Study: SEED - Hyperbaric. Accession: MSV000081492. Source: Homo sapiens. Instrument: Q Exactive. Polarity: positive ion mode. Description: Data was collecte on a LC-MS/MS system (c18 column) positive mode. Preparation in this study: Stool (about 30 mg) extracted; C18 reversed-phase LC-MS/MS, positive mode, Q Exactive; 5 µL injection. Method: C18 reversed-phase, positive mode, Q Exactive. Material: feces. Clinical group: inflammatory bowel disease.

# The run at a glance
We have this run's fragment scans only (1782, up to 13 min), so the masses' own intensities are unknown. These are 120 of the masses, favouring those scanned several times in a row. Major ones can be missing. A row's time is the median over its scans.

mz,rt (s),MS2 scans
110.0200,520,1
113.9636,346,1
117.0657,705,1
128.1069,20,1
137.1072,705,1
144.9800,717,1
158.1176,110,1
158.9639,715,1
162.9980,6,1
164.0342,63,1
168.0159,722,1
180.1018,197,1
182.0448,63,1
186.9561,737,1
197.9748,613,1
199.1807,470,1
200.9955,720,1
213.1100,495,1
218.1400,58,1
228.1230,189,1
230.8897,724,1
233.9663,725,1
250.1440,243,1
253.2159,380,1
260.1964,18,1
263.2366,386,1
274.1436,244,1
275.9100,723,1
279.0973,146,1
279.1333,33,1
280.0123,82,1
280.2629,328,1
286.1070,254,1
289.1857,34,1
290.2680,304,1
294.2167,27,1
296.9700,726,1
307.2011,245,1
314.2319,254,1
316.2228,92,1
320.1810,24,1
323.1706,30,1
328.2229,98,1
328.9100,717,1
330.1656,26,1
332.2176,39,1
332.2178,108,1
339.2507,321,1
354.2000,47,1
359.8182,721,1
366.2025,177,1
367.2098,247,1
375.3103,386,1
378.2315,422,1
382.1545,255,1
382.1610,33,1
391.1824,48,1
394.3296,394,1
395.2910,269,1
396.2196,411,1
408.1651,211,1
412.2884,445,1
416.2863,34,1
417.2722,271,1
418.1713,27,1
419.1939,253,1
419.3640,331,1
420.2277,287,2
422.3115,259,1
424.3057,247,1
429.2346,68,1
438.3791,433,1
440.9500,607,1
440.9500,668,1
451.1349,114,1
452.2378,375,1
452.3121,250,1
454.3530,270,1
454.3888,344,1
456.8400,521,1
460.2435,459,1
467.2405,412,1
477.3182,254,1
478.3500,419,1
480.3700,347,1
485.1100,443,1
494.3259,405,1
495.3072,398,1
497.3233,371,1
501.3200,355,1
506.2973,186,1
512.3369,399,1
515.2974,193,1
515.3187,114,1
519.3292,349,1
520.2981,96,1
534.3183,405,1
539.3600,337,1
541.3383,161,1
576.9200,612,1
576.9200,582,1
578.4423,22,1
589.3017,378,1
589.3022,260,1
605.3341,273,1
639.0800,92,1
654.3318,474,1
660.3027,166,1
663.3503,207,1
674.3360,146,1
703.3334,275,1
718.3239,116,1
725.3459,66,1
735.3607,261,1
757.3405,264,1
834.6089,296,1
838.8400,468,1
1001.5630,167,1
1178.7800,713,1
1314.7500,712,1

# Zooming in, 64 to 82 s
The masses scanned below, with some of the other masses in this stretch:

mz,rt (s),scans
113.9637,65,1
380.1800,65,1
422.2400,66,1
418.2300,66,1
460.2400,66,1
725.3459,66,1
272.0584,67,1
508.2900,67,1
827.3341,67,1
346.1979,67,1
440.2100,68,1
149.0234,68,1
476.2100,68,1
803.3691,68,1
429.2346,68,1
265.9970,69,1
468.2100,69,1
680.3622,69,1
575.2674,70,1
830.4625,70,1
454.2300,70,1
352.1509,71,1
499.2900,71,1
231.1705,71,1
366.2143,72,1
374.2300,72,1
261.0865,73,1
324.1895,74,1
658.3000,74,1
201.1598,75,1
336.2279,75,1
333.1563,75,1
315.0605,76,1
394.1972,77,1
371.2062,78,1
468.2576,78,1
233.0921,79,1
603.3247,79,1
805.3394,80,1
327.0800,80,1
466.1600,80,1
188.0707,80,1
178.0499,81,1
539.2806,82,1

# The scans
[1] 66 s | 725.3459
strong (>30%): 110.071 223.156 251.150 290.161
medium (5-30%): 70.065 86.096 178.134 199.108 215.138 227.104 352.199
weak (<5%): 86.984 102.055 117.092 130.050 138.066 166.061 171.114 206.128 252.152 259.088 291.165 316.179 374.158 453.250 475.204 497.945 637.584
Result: Low-mass fragments fit 110.071 C5H8N3+, 86.096 C5H12N+, 70.065 C4H8N+. Possible markers: 110.071 (histidine immonium), 70.065 (proline immonium). No formula scored well. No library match.

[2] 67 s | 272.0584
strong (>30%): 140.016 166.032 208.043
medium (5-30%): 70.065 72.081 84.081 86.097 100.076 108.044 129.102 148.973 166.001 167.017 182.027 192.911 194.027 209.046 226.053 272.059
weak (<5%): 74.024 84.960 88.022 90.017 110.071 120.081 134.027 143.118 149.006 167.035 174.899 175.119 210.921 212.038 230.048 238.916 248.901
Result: Fragments: 226.053 C10H12NO3S+, 208.043 C10H10NO2S+, 166.032 C8H8NOS+, 140.016 C6H6NOS+, 100.076 C5H10NO+, 84.081 C5H10N+. Ion C11H14NO5S+, likely [M+H]+ of C11H13NO5S; structure open. Confidence 0.96.
Candidates for C11H13NO5S [M+H]+, with the chance of each: CC(=O)Nc1ccc(O)c(SCC(O)C(=O)O)c1 (in silico): 22%; something else: 78%

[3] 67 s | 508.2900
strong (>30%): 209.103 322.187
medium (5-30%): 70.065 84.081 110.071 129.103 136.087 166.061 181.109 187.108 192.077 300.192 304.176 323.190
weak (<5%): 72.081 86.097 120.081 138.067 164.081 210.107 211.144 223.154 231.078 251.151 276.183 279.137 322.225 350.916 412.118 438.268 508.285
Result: Assigned ions: 322.187 C15H24N5O3+, 209.103 C9H13N4O2+, 192.077 C9H10N3O2+, 181.109 C8H13N4O+. Ion C23H38N7O6+, likely [M+H]+ of C23H37N7O6; structure open. Confidence 0.82. Likely class: Polypeptides.

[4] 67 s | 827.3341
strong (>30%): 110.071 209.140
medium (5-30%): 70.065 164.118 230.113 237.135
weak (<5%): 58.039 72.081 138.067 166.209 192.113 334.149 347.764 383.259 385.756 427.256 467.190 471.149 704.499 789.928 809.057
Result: Low-mass fragments fit 164.118 C9H14N3+, 110.071 C5H8N3+, 70.065 C4H8N+. Possible markers: 110.071 (histidine immonium). No formula scored well. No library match.

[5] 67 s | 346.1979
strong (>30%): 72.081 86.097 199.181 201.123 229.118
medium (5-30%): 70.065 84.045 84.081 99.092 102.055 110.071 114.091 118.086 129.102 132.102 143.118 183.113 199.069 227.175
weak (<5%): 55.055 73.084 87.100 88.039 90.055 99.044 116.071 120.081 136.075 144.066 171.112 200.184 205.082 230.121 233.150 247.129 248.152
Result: Fragment formulas: 229.118 C10H17N2O4+, 86.097 C5H12N+, 72.081 C4H10N+. Ion C15H28N3O6+, likely [M+H]+ of C15H27N3O6; structure open. Confidence 0.97.

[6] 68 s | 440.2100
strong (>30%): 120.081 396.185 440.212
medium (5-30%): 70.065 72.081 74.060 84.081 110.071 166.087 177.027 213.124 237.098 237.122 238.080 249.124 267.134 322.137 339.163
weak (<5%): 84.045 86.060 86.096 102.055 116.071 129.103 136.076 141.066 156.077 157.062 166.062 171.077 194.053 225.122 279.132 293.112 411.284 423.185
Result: Ion C17H31N5NaO7+, likely [M+Na]+ of C17H31N5O7; structure open. Another ion of the same compound would help confirm this. Confidence 0.78.

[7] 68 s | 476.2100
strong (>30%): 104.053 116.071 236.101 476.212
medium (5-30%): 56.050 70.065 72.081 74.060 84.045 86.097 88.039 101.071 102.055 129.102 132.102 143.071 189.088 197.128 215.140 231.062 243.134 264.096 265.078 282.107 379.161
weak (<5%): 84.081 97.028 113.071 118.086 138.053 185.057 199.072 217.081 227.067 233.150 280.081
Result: Ion formula probably C20H31N5NaO7+. A better scan would help confirm this. Confidence 0.67.
Candidates for C20H31N5O7 [M+Na]+, with the chance of each: NC(=O)CCC(NC(=O)C1CC(O)CN1)C(=O)N1CCCC1C(=O)N1CCCC1C(=O)O (in silico): 7%; CC(=O)NC(C)C(=O)NC(CCC(N)=O)C(=O)N1CCCC1C(=O)N1CCCC1C(=O)O (in silico): 3%; something else: 90%

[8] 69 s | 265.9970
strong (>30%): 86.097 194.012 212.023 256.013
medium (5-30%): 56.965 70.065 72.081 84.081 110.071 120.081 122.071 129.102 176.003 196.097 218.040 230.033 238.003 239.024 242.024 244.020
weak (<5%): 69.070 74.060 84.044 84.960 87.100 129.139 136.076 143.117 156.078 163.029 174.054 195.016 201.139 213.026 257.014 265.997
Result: Losses from the precursor: CO to 238.003. No formula scored well. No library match.

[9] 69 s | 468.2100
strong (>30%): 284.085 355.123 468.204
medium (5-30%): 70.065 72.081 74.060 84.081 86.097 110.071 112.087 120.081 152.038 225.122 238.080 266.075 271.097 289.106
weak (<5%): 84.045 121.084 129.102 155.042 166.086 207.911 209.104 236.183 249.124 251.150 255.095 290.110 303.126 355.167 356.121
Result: Low-mass fragments fit 120.081 C8H10N+, 110.071 C5H8N3+, 84.081 C5H10N+, 74.060 C3H8NO+, 70.065 C4H8N+. Possible markers: 120.081 (phenylalanine immonium), 70.065 (proline immonium). No formula scored well. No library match.

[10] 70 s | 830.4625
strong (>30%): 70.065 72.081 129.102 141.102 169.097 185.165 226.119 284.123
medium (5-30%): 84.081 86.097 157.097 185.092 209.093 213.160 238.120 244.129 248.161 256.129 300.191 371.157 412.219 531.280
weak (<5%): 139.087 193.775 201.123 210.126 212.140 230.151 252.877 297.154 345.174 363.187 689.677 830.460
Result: Low-mass fragments fit 169.097 C8H13N2O2+, 141.102 C7H13N2O+, 129.102 C6H13N2O+, 72.081 C4H10N+, 70.065 C4H8N+. Possible markers: 70.065 (proline immonium). No formula scored well. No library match.

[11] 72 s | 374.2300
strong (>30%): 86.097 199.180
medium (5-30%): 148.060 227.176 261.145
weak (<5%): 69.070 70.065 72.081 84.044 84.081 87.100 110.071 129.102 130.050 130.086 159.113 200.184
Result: Tentatively Ile-Ile-Glu, CCC(C)C(N)C(=O)NC(C(=O)NC(CCC(=O)O)C(=O)O)C(C)CC or a related isomer (C17H31N3O6, [M+H]+). Confidence 0.51.
Candidates for C17H31N3O6 [M+H]+, with the chance of each: Ile-Ile-Glu, CCC(C)C(N)C(=O)NC(C(=O)NC(CCC(=O)O)C(=O)O)C(C)CC: 17%; Leu-Leu-Glu, CC(C)CC(N)C(=O)NC(CC(C)C)C(=O)NC(CCC(=O)O)C(=O)O: 10%; Ile-Leu-Glu, CCC(C)C(N)C(=O)NC(CC(C)C)C(=O)NC(CCC(=O)O)C(=O)O: 7%; Leu-Ile-Glu, CCC(C)C(NC(=O)C(N)CC(C)C)C(=O)NC(CCC(=O)O)C(=O)O: 5%; something else: 61%

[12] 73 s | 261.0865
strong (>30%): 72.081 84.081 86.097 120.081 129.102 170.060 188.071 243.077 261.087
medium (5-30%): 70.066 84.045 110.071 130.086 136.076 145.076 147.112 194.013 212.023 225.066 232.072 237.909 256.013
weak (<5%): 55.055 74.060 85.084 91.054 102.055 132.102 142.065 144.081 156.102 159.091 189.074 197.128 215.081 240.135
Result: Losses from the precursor: H2O to 243.077. Fragment formulas: 243.077 C13H11N2O3+, 188.071 C11H10NO2+, 170.060 C11H8NO+, 120.081 C8H10N+. Ion C13H13N2O4+, likely [M+H]+ of C13H12N2O4; structure open.

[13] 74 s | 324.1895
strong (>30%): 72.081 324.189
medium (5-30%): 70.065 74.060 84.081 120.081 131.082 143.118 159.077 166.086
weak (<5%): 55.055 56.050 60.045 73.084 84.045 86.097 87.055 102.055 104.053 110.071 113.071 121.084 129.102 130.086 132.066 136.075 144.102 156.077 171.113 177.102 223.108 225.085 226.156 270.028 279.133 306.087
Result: Ion C14H27N3NaO4+, likely [M+Na]+ of C14H27N3O4; structure open. Another ion of the same compound would help confirm this. Confidence 0.90.

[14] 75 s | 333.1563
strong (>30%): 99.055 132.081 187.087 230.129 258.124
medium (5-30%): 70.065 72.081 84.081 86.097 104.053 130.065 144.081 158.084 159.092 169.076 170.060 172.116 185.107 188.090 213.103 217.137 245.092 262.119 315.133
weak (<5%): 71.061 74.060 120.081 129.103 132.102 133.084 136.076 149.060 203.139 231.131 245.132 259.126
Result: Losses from the precursor: C2H5NO2 to 258.124. Fragments: 258.124 C14H16N3O2+, 230.129 C13H16N3O+, 187.087 C11H11N2O+, 159.092 C10H11N2+, 132.081 C9H10N+, 99.055 C4H7N2O+. Likely CC(N)C(=O)NC(Cc1c[nH]c2ccccc12)C(=O)NCC(=O)O or a close isomer (C16H20N4O4, [M+H]+). Confidence 0.74.

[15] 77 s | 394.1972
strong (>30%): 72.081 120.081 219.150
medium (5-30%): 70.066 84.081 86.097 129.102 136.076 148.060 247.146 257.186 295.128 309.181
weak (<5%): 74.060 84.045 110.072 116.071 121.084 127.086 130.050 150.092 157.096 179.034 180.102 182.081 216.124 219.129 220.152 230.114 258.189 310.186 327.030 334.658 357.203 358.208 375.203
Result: Assigned product ions: 219.150 C13H19N2O+, 120.081 C8H10N+, 72.081 C4H10N+. Tentatively Val-Phe-Glu, CC(C)C(N)C(=O)NC(Cc1ccccc1)C(=O)NC(CCC(=O)O)C(=O)O or a related isomer (C19H27N3O6, [M+H]+). Confidence 0.53.

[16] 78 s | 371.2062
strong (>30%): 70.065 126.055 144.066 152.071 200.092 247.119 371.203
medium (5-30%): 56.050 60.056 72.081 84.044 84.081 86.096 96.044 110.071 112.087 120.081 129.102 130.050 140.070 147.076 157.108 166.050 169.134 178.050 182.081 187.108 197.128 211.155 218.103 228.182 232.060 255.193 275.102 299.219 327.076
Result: Low-mass fragments fit 152.071 C8H10NO2+, 144.066 C6H10NO3+, 126.055 C6H8NO2+, 70.065 C4H8N+, 56.050 C3H6N+. Possible markers: 70.065 (proline immonium). No formula scored well. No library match.

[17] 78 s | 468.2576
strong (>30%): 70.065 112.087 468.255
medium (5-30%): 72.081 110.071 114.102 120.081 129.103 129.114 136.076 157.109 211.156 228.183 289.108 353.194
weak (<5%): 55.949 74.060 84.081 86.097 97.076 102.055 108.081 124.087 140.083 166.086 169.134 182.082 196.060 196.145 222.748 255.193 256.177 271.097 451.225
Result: Low-mass fragments fit 120.081 C8H10N+, 112.087 C5H10N3+, 110.071 C5H8N3+, 72.081 C4H10N+, 70.065 C4H8N+. Possible markers: 70.065 (proline immonium). No formula scored well. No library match.

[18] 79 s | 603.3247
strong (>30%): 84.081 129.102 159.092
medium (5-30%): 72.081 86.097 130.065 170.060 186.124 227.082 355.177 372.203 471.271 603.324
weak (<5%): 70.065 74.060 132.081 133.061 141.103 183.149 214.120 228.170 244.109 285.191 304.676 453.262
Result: Assigned product ions: 159.092 C10H11N2+, 129.102 C6H13N2O+, 84.081 C5H10N+. Ion formula probably C28H43N8O7+. Confidence 0.65.
Candidates for C28H42N8O7 [M+H]+, with the chance of each: CC(C)C(NC(=O)C(CCCCN)NC(=O)CNC(=O)C(N)Cc1c[nH]c2ccccc12)C(=O)NC(CC(N)=O)C(=O)O: 13%; CC(C)C(NC(=O)C(N)CCCCNC(=O)CNC(=O)CN)C(=O)NCC(=O)NC(Cc1c[nH]c2ccccc12)C(=O)O (in silico): 3%; something else: 84%

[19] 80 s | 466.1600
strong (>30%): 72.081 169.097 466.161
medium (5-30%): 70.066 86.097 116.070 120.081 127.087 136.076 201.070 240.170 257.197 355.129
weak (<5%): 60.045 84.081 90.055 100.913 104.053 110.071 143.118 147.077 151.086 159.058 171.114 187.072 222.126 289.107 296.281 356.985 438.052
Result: Low-mass fragments fit 127.087 C6H11N2O+, 116.070 C5H10NO2+, 86.097 C5H12N+, 72.081 C4H10N+, 70.066 C4H8N+. Possible markers: 70.066 (proline immonium). No formula scored well. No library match.

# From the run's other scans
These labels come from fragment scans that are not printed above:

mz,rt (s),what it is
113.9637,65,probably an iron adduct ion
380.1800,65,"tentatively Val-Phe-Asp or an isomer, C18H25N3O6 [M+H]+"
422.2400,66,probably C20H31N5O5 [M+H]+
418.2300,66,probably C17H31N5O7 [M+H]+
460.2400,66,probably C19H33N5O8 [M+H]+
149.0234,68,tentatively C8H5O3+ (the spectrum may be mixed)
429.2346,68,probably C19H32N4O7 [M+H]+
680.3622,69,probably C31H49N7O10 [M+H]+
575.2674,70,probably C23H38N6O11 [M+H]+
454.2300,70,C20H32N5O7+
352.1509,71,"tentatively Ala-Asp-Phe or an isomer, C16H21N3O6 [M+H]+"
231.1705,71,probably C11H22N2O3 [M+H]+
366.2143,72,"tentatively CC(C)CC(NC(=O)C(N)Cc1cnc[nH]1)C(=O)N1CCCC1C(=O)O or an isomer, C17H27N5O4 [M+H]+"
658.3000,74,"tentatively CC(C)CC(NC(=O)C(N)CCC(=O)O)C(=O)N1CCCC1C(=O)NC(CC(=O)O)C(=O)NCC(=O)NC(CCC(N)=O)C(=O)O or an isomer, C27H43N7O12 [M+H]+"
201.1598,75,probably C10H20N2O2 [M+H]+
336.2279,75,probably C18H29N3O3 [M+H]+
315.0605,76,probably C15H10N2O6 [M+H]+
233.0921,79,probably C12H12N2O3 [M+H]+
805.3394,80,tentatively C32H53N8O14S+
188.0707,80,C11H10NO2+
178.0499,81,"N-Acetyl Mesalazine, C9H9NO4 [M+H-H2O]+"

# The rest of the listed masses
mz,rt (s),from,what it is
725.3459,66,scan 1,no label
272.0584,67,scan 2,probably C11H13NO5S [M+H]+
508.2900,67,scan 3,probably C23H37N7O6 [M+H]+
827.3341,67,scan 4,no label
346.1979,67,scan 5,probably C15H27N3O6 [M+H]+
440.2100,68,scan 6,probably C17H31N5O7 [M+Na]+
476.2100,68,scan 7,tentatively C20H31N5NaO7+
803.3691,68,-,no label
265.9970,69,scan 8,no label
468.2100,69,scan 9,no label
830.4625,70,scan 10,no label
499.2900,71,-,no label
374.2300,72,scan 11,"tentatively Ile-Ile-Glu or an isomer, C17H31N3O6 [M+H]+"
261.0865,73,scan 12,probably C13H12N2O4 [M+H]+
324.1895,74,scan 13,probably C14H27N3O4 [M+Na]+
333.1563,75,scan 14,"likely CC(N)C(=O)NC(Cc1c[nH]c2ccccc12)C(=O)NCC(=O)O or an isomer, C16H20N4O4 [M+H]+"
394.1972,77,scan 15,"tentatively Val-Phe-Glu or an isomer, C19H27N3O6 [M+H]+"
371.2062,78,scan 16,no label
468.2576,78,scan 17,no label
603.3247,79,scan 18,tentatively C28H43N8O7+
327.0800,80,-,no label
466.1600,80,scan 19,no label
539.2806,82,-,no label